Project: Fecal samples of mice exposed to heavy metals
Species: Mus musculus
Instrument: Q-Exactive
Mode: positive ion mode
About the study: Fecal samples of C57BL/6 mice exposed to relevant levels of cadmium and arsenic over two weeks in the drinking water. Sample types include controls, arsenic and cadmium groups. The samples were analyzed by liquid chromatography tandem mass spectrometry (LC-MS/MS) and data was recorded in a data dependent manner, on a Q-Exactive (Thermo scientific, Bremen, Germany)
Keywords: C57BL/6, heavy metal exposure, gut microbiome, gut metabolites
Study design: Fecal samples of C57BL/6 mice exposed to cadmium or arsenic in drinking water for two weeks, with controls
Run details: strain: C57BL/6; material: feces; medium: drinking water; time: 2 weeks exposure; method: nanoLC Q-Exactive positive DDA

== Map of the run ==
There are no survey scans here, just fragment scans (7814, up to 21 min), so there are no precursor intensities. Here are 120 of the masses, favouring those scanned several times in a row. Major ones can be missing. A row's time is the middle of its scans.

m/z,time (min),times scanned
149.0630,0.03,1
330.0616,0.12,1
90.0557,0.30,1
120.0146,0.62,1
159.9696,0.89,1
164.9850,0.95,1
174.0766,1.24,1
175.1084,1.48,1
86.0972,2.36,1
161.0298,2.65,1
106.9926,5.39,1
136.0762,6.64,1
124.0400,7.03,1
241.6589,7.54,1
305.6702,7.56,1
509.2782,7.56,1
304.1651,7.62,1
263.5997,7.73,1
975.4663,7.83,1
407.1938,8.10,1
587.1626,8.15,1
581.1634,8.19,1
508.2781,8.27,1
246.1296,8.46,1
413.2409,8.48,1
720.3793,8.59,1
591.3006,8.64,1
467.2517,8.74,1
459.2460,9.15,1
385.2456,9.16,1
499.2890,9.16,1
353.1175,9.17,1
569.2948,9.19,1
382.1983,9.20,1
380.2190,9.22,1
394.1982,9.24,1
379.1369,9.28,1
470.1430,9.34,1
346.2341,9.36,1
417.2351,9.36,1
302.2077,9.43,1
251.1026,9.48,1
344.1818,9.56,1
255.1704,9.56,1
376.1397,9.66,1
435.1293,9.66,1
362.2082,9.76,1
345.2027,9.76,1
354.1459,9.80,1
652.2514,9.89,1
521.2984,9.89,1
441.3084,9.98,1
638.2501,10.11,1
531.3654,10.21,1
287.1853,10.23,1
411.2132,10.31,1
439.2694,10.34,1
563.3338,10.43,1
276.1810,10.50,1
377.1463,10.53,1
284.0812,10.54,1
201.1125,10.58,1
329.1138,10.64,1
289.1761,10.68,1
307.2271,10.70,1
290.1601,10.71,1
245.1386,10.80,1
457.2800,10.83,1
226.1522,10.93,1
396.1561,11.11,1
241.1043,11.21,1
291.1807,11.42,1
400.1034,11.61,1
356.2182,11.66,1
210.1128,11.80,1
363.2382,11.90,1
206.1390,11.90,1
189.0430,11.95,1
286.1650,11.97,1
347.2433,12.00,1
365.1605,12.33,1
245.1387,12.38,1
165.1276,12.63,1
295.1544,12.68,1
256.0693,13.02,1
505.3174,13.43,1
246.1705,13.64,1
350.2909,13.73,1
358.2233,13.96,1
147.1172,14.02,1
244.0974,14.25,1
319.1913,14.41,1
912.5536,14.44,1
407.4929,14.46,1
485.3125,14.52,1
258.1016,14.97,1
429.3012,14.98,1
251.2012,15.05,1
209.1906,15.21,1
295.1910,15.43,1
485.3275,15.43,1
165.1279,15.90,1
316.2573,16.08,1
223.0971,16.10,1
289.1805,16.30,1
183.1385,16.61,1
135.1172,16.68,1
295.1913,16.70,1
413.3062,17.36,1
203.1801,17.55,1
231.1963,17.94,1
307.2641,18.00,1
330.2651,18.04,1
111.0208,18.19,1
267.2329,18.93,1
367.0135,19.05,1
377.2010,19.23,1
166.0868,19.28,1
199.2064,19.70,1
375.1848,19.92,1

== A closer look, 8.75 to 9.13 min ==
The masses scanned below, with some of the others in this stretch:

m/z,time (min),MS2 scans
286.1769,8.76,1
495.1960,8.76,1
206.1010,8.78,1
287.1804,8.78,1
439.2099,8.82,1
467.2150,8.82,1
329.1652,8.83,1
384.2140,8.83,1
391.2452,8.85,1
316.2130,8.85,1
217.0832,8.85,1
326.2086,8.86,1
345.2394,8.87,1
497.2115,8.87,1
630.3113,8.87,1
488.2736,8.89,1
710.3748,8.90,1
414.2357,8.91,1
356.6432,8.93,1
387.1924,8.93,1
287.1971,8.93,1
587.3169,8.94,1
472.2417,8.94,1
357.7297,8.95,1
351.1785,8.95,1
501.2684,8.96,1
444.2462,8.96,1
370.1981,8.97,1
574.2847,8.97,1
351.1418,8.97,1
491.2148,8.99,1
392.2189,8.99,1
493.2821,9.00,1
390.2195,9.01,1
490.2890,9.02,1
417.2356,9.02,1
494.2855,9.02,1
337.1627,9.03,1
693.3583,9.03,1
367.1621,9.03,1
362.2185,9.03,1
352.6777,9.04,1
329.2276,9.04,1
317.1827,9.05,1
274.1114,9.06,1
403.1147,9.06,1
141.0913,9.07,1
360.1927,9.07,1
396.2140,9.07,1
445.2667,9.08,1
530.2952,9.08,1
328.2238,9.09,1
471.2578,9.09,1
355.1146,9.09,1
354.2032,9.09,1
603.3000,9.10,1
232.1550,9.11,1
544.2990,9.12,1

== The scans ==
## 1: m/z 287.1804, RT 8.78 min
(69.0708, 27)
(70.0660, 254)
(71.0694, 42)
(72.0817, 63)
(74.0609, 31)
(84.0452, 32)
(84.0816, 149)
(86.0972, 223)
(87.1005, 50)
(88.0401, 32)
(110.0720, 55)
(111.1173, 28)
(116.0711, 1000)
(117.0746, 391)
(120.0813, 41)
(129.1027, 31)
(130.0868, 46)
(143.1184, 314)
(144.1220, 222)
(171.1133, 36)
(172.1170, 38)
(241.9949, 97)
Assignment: Ion C13H24N3O4+, likely [M+H]+ of C13H23N3O4; structure open. What was isolated is the M+1 isotope of that ion.

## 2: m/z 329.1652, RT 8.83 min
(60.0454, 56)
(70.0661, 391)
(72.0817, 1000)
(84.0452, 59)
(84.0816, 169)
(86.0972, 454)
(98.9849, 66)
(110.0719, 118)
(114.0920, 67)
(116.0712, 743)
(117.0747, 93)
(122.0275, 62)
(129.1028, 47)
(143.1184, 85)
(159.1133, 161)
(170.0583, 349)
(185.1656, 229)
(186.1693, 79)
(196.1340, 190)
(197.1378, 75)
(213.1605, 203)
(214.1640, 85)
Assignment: Low-mass fragments fit 116.0712 C5H10NO2+, 114.0920 C6H12NO+, 110.0719 C5H8N3+, 86.0972 C5H12N+, 84.0816 C5H10N+, 84.0452 C4H6NO+, 72.0817 C4H10N+, 70.0661 C4H8N+, 60.0454 C2H6NO+. Candidate ion formulas, none certain: C14H25N4O3S+ 0.22. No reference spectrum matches.

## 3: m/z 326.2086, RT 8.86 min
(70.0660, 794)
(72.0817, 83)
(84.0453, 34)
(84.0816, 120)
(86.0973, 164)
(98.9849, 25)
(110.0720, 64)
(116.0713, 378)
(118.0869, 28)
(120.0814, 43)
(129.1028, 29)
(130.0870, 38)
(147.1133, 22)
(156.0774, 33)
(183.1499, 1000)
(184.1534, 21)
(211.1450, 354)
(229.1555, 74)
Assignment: [M+H]+ of C16H27N3O4; a weak lead is Pro-Ile-Pro, CCC(C)C(NC(=O)C1CCCN1)C(=O)N1CCCC1C(=O)O or something close to it.
Assigned peaks: 229.1555 C11H21N2O3+ (C5H7NO lost); 211.1450 C11H19N2O2+ (C5H9NO2 lost); 183.1499 C10H19N2O+ (C6H9NO3 lost); 120.0814 C8H10N+; 116.0713 C5H10NO2+; 110.0720 C5H8N3+; 86.0973 C5H12N+; 84.0816 C5H10N+; 72.0817 C4H10N+; 70.0660 C4H8N+
Ranked candidates for C16H27N3O4 [M+H]+: 0.22 Pro-Ile-Pro, CCC(C)C(NC(=O)C1CCCN1)C(=O)N1CCCC1C(=O)O; 0.07 Pro-Leu-Pro, CC(C)CC(NC(=O)C1CCCN1)C(=O)N1CCCC1C(=O)O; 0.04 Ile-Pro-Pro, CCC(C)C(N)C(=O)N1CCCC1C(=O)N1CCCC1C(=O)O; 0.67 other

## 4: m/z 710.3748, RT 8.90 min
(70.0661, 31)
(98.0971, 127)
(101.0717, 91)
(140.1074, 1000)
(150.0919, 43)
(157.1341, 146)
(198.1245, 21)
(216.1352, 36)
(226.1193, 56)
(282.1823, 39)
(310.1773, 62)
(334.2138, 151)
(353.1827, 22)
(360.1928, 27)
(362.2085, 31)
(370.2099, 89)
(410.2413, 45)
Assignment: Low-mass fragments fit 101.0717 C4H9N2O+, 98.0971 C6H12N+. Formula: undetermined. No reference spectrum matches.

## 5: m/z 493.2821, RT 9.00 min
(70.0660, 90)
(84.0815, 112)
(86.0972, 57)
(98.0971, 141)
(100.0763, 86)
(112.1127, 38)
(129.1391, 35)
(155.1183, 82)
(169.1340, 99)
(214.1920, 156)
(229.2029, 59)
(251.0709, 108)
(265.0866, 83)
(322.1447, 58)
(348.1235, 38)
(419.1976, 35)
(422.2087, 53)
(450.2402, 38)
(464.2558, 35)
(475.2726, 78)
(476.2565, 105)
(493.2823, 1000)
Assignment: [M+H]+ of C28H36N4O4; a weak lead is O=C1C2c3cc(ccc3OC2c2ccc(O)cc2)C2CC(O)=NCCCN1CCCCNCCCN2 or something close to it.
Assigned peaks: 493.2823 C28H37N4O4+ precursor; 476.2565 C28H34N3O4+ (NH3 lost); 475.2726 C28H35N4O3+ (H2O lost); 464.2558 C27H34N3O4+ (CH3N lost); 450.2402 C26H32N3O4+ (C2H5N lost); 422.2087 C24H28N3O4+ (C4H9N lost); 419.1976 C25H27N2O4+ (C3H10N2 lost); 322.1447 C20H20NO3+ (C8H17N3O lost); 265.0866 C17H13O3+; 251.0709 C16H11O3+; 229.2029 C11H25N4O+; 214.1920 C11H24N3O+; 169.1340 C9H17N2O+; 155.1183 C8H15N2O+; 129.1391 C7H17N2+; 112.1127 C7H14N+; 100.0763 C5H10NO+; 98.0971 C6H12N+; 86.0972 C5H12N+; 84.0815 C5H10N+; 70.0660 C4H8N+
Ranked candidates for C28H36N4O4 [M+H]+: 0.33 O=C1C2c3cc(ccc3OC2c2ccc(O)cc2)C2CC(O)=NCCCN1CCCCNCCCN2; 0.13 O=C1CC2NCCCNCCCCN(CCCN1)C(=O)C=Cc1ccc(O)c(c1)Oc1ccc2cc1; 0.05 O=C1CC2NCCCNCCCCN(CCCN1)C(=O)C1c3c(cccc32)OC1c1ccc(O)cc1; 0.49 other

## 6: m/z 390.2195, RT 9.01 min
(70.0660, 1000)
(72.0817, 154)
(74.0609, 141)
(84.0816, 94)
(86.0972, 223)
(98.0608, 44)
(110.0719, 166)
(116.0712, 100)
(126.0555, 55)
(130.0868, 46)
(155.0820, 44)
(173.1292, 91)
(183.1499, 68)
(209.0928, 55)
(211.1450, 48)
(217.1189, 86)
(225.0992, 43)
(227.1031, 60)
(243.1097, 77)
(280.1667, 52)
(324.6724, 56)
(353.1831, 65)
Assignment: Low-mass fragments fit 116.0712 C5H10NO2+, 110.0719 C5H8N3+, 86.0972 C5H12N+, 84.0816 C5H10N+, 74.0609 C3H8NO+, 72.0817 C4H10N+, 70.0660 C4H8N+. Formula: undetermined. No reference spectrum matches.

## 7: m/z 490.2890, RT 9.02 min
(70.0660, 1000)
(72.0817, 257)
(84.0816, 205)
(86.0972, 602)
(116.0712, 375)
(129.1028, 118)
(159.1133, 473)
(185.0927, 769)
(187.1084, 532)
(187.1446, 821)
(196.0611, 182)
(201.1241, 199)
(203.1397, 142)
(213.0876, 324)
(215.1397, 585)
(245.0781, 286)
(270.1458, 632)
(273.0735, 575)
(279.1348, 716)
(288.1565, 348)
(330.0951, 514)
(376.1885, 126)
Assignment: Ion C21H40N5O8+, likely [M+H]+ of C21H39N5O8; structure open. This scan alone may not settle the call.
Assigned peaks: 376.1885 C19H26N3O5+; 288.1565 C12H22N3O5+; 273.0735 C10H13N2O7+; 270.1458 C12H20N3O4+; 245.0781 C9H13N2O6+; 215.1397 C10H19N2O3+; 213.0876 C9H13N2O4+; 203.1397 C9H19N2O3+; 201.1241 C9H17N2O3+; 196.0611 C9H10NO4+; 187.1446 C9H19N2O2+; 187.1084 C8H15N2O3+; 185.0927 C8H13N2O3+; 159.1133 C7H15N2O2+; 129.1028 C6H13N2O+; 116.0712 C5H10NO2+; 86.0972 C5H12N+; 84.0816 C5H10N+; 72.0817 C4H10N+; 70.0660 C4H8N+

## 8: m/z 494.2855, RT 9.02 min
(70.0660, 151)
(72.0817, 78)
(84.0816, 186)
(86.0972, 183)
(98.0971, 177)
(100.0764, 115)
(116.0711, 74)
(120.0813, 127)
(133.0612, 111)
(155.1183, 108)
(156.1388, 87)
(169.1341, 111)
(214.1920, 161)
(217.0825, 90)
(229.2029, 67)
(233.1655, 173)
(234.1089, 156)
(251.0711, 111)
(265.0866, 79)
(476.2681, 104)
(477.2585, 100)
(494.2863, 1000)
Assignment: Ion formula probably C28H37N4O4+. What was isolated is the M+1 isotope of that ion.

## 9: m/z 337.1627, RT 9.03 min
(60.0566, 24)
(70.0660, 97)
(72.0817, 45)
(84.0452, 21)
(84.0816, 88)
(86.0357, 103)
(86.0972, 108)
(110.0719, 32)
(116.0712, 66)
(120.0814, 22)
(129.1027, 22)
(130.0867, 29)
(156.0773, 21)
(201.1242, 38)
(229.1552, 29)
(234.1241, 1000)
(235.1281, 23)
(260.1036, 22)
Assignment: Reads as metal adduct ion.

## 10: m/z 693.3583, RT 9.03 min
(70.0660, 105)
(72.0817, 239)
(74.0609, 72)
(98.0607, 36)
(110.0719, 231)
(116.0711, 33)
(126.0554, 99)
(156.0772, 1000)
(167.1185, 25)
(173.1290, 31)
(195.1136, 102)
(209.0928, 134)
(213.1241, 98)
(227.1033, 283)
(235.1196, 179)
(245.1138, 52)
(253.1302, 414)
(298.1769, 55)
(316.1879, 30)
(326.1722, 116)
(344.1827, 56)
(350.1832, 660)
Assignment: Ion formula probably C31H49N8O10+.
Assigned peaks: 344.1827 C15H26N3O6+; 326.1722 C15H24N3O5+; 298.1769 C14H24N3O4+; 245.1138 C10H17N2O5+; 227.1033 C10H15N2O4+; 213.1241 C10H17N2O3+; 209.0928 C10H13N2O3+; 195.1136 C10H15N2O2+; 156.0772 C6H10N3O2+; 126.0554 C6H8NO2+; 110.0719 C5H8N3+; 74.0609 C3H8NO+; 72.0817 C4H10N+; 70.0660 C4H8N+

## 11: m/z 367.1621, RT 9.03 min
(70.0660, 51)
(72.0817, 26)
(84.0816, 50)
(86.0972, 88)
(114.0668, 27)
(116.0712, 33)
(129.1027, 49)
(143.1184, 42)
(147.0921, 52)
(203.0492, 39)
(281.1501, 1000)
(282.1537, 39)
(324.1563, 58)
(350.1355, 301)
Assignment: Ion formula probably C16H23N4O6+.
Assigned peaks: 350.1355 C16H20N3O6+ (NH3 lost); 324.1563 C15H22N3O5+ (HNCO lost); 281.1501 C14H21N2O4+ (C2H2N2O2 lost); 147.0921 C9H11N2+; 143.1184 C7H15N2O+; 129.1027 C6H13N2O+; 86.0972 C5H12N+; 84.0816 C5H10N+; 70.0660 C4H8N+

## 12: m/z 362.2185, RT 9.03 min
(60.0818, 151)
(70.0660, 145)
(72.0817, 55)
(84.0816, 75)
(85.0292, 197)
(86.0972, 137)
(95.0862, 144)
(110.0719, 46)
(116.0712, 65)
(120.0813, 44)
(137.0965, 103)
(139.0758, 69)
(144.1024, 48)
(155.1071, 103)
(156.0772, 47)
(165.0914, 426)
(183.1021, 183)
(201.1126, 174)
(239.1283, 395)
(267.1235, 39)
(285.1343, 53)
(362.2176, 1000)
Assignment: Likely the lipid CAR 10:1;O3 (C17H31NO7, [M+H]+).
Assigned peaks: 362.2176 C17H32NO7+ precursor; 285.1343 C14H21O6+; 267.1235 C14H19O5+; 201.1126 C10H17O4+ (C7H15NO3 lost); 183.1021 C10H15O3+ (C7H17NO4 lost); 165.0914 C10H13O2+; 155.1071 C9H15O2+; 144.1024 C7H14NO2+; 139.0758 C8H11O2+; 137.0965 C9H13O+; 120.0813 C8H10N+; 116.0712 C5H10NO2+; 95.0862 C7H11+; 86.0972 C5H12N+; 85.0292 C4H5O2+; 84.0816 C5H10N+; 72.0817 C4H10N+; 70.0660 C4H8N+; 60.0818 C3H10N+

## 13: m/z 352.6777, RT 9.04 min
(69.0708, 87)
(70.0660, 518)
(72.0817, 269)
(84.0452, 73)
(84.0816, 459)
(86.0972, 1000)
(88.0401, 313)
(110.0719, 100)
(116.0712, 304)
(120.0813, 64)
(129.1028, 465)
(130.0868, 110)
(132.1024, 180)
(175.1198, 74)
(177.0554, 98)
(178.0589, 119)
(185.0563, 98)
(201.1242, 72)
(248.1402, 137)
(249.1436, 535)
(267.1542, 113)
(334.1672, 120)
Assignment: Low-mass fragments fit 120.0813 C8H10N+, 116.0712 C5H10NO2+, 110.0719 C5H8N3+, 88.0401 C3H6NO2+, 86.0972 C5H12N+, 84.0816 C5H10N+, 84.0452 C4H6NO+, 72.0817 C4H10N+, 70.0660 C4H8N+, 69.0708 C5H9+. Formula: undetermined. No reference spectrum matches.

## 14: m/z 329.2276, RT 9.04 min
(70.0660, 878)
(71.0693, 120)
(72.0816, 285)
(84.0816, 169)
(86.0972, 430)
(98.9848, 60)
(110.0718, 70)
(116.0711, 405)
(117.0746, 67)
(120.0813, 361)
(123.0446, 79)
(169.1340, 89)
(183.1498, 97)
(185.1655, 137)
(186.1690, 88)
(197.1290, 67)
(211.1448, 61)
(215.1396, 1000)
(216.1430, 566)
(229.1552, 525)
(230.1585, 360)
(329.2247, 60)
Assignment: Low-mass fragments fit 120.0813 C8H10N+, 116.0711 C5H10NO2+, 110.0718 C5H8N3+, 86.0972 C5H12N+, 84.0816 C5H10N+, 72.0816 C4H10N+, 70.0660 C4H8N+. Formula: undetermined. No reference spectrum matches.

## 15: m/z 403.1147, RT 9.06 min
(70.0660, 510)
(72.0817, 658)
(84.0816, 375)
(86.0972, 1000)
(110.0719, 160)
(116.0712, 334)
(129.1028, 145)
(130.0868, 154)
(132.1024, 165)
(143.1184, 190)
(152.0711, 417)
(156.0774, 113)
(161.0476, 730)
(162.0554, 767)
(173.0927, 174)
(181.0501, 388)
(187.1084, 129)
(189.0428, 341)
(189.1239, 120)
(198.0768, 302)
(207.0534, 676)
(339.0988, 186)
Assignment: Losses from the precursor: CH2O2 + H2O to 339.0988. Candidate ion formulas, none certain: C19H19N2O8+ 0.84. The first would be C19H18N2O8 as [M+H]+. Assuming C19H19N2O8+: peaks explained: 339.0988 C18H15N2O5+, 198.0768 C9H12NO4+, 181.0501 C9H9O4+, 173.0927 C7H13N2O3+, 162.0554 C9H8NO2+, 152.0711 C8H10NO2+, 130.0868 C6H12NO2+, 116.0712 C5H10NO2+, 86.0972 C5H12N+, 84.0816 C5H10N+, 72.0817 C4H10N+, 70.0660 C4H8N+. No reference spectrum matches.

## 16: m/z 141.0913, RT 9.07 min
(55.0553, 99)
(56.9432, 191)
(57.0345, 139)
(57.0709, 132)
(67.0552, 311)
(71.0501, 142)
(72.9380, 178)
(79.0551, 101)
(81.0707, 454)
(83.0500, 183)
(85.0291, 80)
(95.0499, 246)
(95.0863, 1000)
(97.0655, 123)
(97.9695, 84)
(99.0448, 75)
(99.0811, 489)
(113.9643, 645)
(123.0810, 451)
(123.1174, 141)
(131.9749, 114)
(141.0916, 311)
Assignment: Ion C8H13O2+, likely [M+H]+ of C8H12O2; structure open.
Assigned peaks: 141.0916 C8H13O2+ precursor; 123.0810 C8H11O+ (H2O lost); 99.0811 C6H11O+ (C2H2O lost); 99.0448 C5H7O2+ (C3H6 lost); 97.0655 C6H9O+ (C2H4O lost); 95.0863 C7H11+ (CH2O2 lost); 95.0499 C6H7O+ (C2H6O lost); 85.0291 C4H5O2+ (C4H8 lost); 83.0500 C5H7O+ (C3H6O lost); 81.0707 C6H9+ (C2H4O2 lost); 79.0551 C6H7+ (C2H6O2 lost); 71.0501 C4H7O+ (C4H6O lost); 67.0552 C5H7+ (C3H6O2 lost); 57.0709 C4H9+ (C4H4O2 lost); 57.0345 C3H5O+ (C5H8O lost); 55.0553 C4H7+ (C4H6O2 lost)

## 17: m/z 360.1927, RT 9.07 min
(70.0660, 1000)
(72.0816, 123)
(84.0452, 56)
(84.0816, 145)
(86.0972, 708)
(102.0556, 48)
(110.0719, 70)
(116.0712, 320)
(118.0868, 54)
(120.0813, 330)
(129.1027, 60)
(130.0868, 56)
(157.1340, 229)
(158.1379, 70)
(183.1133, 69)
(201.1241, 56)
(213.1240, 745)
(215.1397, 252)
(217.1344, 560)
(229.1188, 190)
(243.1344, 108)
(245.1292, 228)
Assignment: [M+H]+ of C19H25N3O4; a weak lead is Phe-Pro-Pro, NC(Cc1ccccc1)C(=O)N1CCCC1C(=O)N1CCCC1C(=O)O or something close to it.
Assigned peaks: 245.1292 C14H17N2O2+ (C5H9NO2 lost); 243.1344 C11H19N2O4+ (C8H7N lost); 229.1188 C10H17N2O4+ (C9H9N lost); 217.1344 C13H17N2O+ (C6H9NO3 lost); 215.1397 C10H19N2O3+ (C9H7NO lost); 213.1240 C10H17N2O3+ (C9H9NO lost); 201.1241 C9H17N2O3+ (C10H9NO lost); 183.1133 C9H15N2O2+ (C10H11NO2 lost); 157.1340 C8H17N2O+; 130.0868 C6H12NO2+; 129.1027 C6H13N2O+; 120.0813 C8H10N+; 118.0868 C5H12NO2+; 116.0712 C5H10NO2+; 110.0719 C5H8N3+; 102.0556 C4H8NO2+; 86.0972 C5H12N+; 84.0816 C5H10N+; 84.0452 C4H6NO+; 72.0816 C4H10N+; 70.0660 C4H8N+

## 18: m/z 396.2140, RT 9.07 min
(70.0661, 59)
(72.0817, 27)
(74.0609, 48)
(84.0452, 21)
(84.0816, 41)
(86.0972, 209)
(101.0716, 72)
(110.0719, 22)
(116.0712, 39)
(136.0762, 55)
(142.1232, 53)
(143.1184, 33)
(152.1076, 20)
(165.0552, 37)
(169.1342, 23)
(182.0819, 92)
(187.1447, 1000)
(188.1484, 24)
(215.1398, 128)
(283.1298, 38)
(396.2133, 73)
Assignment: Ion C19H30N3O6+, likely [M+H]+ of C19H29N3O6; structure open.
Assigned peaks: 396.2133 C19H30N3O6+ precursor; 215.1398 C10H19N2O3+ (C9H11NO3 lost); 187.1447 C9H19N2O2+; 182.0819 C9H12NO3+; 142.1232 C8H16NO+; 136.0762 C8H10NO+; 101.0716 C4H9N2O+; 86.0972 C5H12N+; 84.0816 C5H10N+; 74.0609 C3H8NO+; 70.0661 C4H8N+
Ranked candidates for C19H29N3O6 [M+H]+: 0.27 Thr-Leu-Tyr, CC(C)CC(NC(=O)C(N)C(C)O)C(=O)NC(Cc1ccc(O)cc1)C(=O)O; 0.11 Thr-Ile-Tyr, CCC(C)C(NC(=O)C(N)C(C)O)C(=O)NC(Cc1ccc(O)cc1)C(=O)O; 0.62 other

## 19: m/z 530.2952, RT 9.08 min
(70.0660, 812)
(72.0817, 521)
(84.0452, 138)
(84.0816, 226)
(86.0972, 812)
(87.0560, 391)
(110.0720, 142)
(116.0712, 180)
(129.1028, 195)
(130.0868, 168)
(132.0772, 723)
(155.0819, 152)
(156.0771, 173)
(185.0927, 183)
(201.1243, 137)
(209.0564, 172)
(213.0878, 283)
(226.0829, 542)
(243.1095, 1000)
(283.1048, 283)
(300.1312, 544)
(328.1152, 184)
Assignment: Ion formula probably C22H40N7O8+. The call may need more than this one scan.
Assigned peaks: 328.1152 C13H18N3O7+; 300.1312 C11H18N5O5+; 283.1048 C11H15N4O5+; 226.0829 C9H12N3O4+; 213.0878 C9H13N2O4+; 209.0564 C9H9N2O4+; 201.1243 C9H17N2O3+; 185.0927 C8H13N2O3+; 156.0771 C6H10N3O2+; 155.0819 C7H11N2O2+; 132.0772 C4H10N3O2+; 130.0868 C6H12NO2+; 129.1028 C6H13N2O+; 116.0712 C5H10NO2+; 110.0720 C5H8N3+; 87.0560 C3H7N2O+; 86.0972 C5H12N+; 84.0816 C5H10N+; 84.0452 C4H6NO+; 72.0817 C4H10N+; 70.0660 C4H8N+

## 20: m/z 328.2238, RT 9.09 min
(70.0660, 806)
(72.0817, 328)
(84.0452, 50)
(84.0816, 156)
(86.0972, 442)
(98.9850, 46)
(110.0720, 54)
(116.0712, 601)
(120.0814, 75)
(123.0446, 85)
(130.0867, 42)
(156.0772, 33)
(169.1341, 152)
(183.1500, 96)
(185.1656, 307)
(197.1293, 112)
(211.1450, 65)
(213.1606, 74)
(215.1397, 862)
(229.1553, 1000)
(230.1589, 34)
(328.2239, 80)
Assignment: Ion C16H30N3O4+, likely [M+H]+ of C16H29N3O4; structure open.
Assigned peaks: 328.2239 C16H30N3O4+ precursor; 229.1553 C11H21N2O3+ (C5H9NO lost); 215.1397 C10H19N2O3+ (C6H11NO lost); 213.1606 C11H21N2O2+ (C5H9NO2 lost); 211.1450 C11H19N2O2+ (C5H11NO2 lost); 197.1293 C10H17N2O2+ (C6H13NO2 lost); 185.1656 C10H21N2O+ (C6H9NO3 lost); 183.1500 C10H19N2O+ (C6H11NO3 lost); 169.1341 C9H17N2O+ (C7H13NO3 lost); 130.0867 C6H12NO2+ (C10H18N2O2 lost); 123.0446 C7H7O2+; 120.0814 C8H10N+; 116.0712 C5H10NO2+; 110.0720 C5H8N3+; 86.0972 C5H12N+; 84.0816 C5H10N+; 84.0452 C4H6NO+; 72.0817 C4H10N+; 70.0660 C4H8N+
Ranked candidates for C16H29N3O4 [M+H]+: 0.14 Ile-Val-Pro, CCC(C)C(N)C(=O)NC(C(=O)N1CCCC1C(=O)O)C(C)C; 0.06 Leu-Val-Pro, CC(C)CC(N)C(=O)NC(C(=O)N1CCCC1C(=O)O)C(C)C; 0.06 Val-Ile-Pro, CCC(C)C(NC(=O)C(N)C(C)C)C(=O)N1CCCC1C(=O)O; 0.74 other

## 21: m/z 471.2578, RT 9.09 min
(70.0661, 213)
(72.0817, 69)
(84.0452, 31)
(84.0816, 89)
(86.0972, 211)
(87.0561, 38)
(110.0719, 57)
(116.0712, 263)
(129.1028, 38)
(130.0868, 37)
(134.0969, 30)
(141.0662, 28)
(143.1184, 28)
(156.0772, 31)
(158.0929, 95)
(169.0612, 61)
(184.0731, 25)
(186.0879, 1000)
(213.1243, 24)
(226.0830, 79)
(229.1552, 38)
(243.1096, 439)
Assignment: Low-mass fragments fit 169.0612 C7H9N2O3+, 158.0929 C6H12N3O2+, 116.0712 C5H10NO2+, 110.0719 C5H8N3+, 86.0972 C5H12N+, 84.0816 C5H10N+, 72.0817 C4H10N+, 70.0661 C4H8N+. Formula: undetermined. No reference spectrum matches.

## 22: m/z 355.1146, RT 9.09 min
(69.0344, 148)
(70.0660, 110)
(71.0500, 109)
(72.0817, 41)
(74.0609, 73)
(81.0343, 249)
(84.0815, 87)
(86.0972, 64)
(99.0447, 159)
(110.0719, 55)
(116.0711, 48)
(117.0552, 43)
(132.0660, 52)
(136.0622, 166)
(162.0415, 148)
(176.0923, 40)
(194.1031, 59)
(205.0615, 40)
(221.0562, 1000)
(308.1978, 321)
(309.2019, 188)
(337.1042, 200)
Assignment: Losses from the precursor: H2O to 337.1042. Low-mass fragments fit 132.0660 C5H10NO3+, 110.0719 C5H8N3+, 99.0447 C5H7O2+, 86.0972 C5H12N+, 84.0815 C5H10N+, 81.0343 C5H5O+, 74.0609 C3H8NO+, 71.0500 C4H7O+, 70.0660 C4H8N+, 69.0344 C4H5O+. Formula: undetermined. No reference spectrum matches.

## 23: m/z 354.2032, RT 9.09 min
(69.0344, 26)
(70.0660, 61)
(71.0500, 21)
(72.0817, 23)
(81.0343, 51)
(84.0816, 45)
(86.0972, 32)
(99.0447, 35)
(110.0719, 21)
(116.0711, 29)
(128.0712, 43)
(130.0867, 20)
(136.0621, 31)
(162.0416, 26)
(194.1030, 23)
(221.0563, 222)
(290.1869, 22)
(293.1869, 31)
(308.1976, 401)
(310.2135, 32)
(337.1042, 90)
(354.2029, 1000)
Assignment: Ion formula probably C17H28N3O5+. Another ion of the same compound would help confirm this.
Assigned peaks: 354.2029 C17H28N3O5+ precursor; 310.2135 C16H28N3O3+ (CO2 lost); 308.1976 C16H26N3O3+ (CH2O2 lost); 293.1869 C16H25N2O3+ (CH3NO2 lost); 290.1869 C16H24N3O2+ (CH2O2 + H2O lost); 194.1030 C7H16NO5+ (C10H12N2 lost); 162.0416 C5H8NO5+ (C12H20N2 lost); 136.0621 C4H10NO4+; 130.0867 C6H12NO2+; 128.0712 C6H10NO2+; 116.0711 C5H10NO2+; 110.0719 C5H8N3+; 99.0447 C5H7O2+; 86.0972 C5H12N+; 84.0816 C5H10N+; 81.0343 C5H5O+; 72.0817 C4H10N+; 71.0500 C4H7O+; 70.0660 C4H8N+; 69.0344 C4H5O+

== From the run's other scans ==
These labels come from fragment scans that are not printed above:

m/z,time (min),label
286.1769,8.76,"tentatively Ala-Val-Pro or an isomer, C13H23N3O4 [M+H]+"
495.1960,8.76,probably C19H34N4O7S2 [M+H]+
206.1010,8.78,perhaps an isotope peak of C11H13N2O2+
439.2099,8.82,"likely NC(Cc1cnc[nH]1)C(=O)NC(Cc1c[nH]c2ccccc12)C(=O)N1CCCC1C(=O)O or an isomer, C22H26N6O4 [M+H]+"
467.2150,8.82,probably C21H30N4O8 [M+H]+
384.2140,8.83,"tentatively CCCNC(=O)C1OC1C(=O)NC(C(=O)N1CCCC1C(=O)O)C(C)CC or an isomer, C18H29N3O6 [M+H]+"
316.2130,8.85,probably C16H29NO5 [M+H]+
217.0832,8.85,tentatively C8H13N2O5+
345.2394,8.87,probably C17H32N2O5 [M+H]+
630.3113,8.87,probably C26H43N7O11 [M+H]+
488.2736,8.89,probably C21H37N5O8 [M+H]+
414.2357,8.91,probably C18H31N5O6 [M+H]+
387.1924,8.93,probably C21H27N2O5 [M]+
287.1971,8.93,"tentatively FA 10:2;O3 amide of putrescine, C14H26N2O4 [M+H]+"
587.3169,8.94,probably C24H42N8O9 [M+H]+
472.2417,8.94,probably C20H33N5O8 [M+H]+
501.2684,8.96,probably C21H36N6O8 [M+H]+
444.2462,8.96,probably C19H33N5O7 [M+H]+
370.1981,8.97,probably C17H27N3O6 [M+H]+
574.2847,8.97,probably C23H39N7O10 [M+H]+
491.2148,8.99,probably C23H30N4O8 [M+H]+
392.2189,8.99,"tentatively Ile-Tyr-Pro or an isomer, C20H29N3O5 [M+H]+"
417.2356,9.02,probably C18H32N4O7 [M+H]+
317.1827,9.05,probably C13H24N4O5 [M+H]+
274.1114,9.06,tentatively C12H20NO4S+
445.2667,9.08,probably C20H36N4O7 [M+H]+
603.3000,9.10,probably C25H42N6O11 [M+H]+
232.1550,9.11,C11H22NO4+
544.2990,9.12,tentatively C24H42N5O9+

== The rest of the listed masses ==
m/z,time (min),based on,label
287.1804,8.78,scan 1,perhaps an isotope peak of C13H24N3O4+
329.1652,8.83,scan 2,unlabelled
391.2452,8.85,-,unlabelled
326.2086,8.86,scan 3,"tentatively Pro-Ile-Pro or an isomer, C16H27N3O4 [M+H]+"
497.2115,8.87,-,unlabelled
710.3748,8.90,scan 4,unlabelled
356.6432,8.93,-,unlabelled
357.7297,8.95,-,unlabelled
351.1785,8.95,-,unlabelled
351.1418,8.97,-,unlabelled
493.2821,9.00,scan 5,"tentatively O=C1C2c3cc(ccc3OC2c2ccc(O)cc2)C2CC(O)=NCCCN1CCCCNCCCN2 or an isomer, C28H36N4O4 [M+H]+"
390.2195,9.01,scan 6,unlabelled
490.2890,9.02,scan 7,probably C21H39N5O8 [M+H]+
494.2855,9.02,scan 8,perhaps an isotope peak of C28H37N4O4+
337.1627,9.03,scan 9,probably a metal adduct ion
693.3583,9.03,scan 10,tentatively C31H49N8O10+
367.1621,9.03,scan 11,tentatively C16H23N4O6+
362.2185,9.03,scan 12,"likely CAR 10:1;O3, C17H31NO7 [M+H]+"
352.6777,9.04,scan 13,unlabelled
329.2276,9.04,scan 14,unlabelled
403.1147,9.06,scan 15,unlabelled
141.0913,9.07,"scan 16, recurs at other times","probably C8H12O2 [M+H]+ (perhaps background, or a peak's tail)"
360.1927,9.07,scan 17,"tentatively Phe-Pro-Pro or an isomer, C19H25N3O4 [M+H]+"
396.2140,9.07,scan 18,probably C19H29N3O6 [M+H]+
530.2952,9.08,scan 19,tentatively C22H40N7O8+
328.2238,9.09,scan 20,probably C16H29N3O4 [M+H]+
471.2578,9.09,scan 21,unlabelled
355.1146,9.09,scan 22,unlabelled
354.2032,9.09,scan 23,tentatively C17H28N3O5+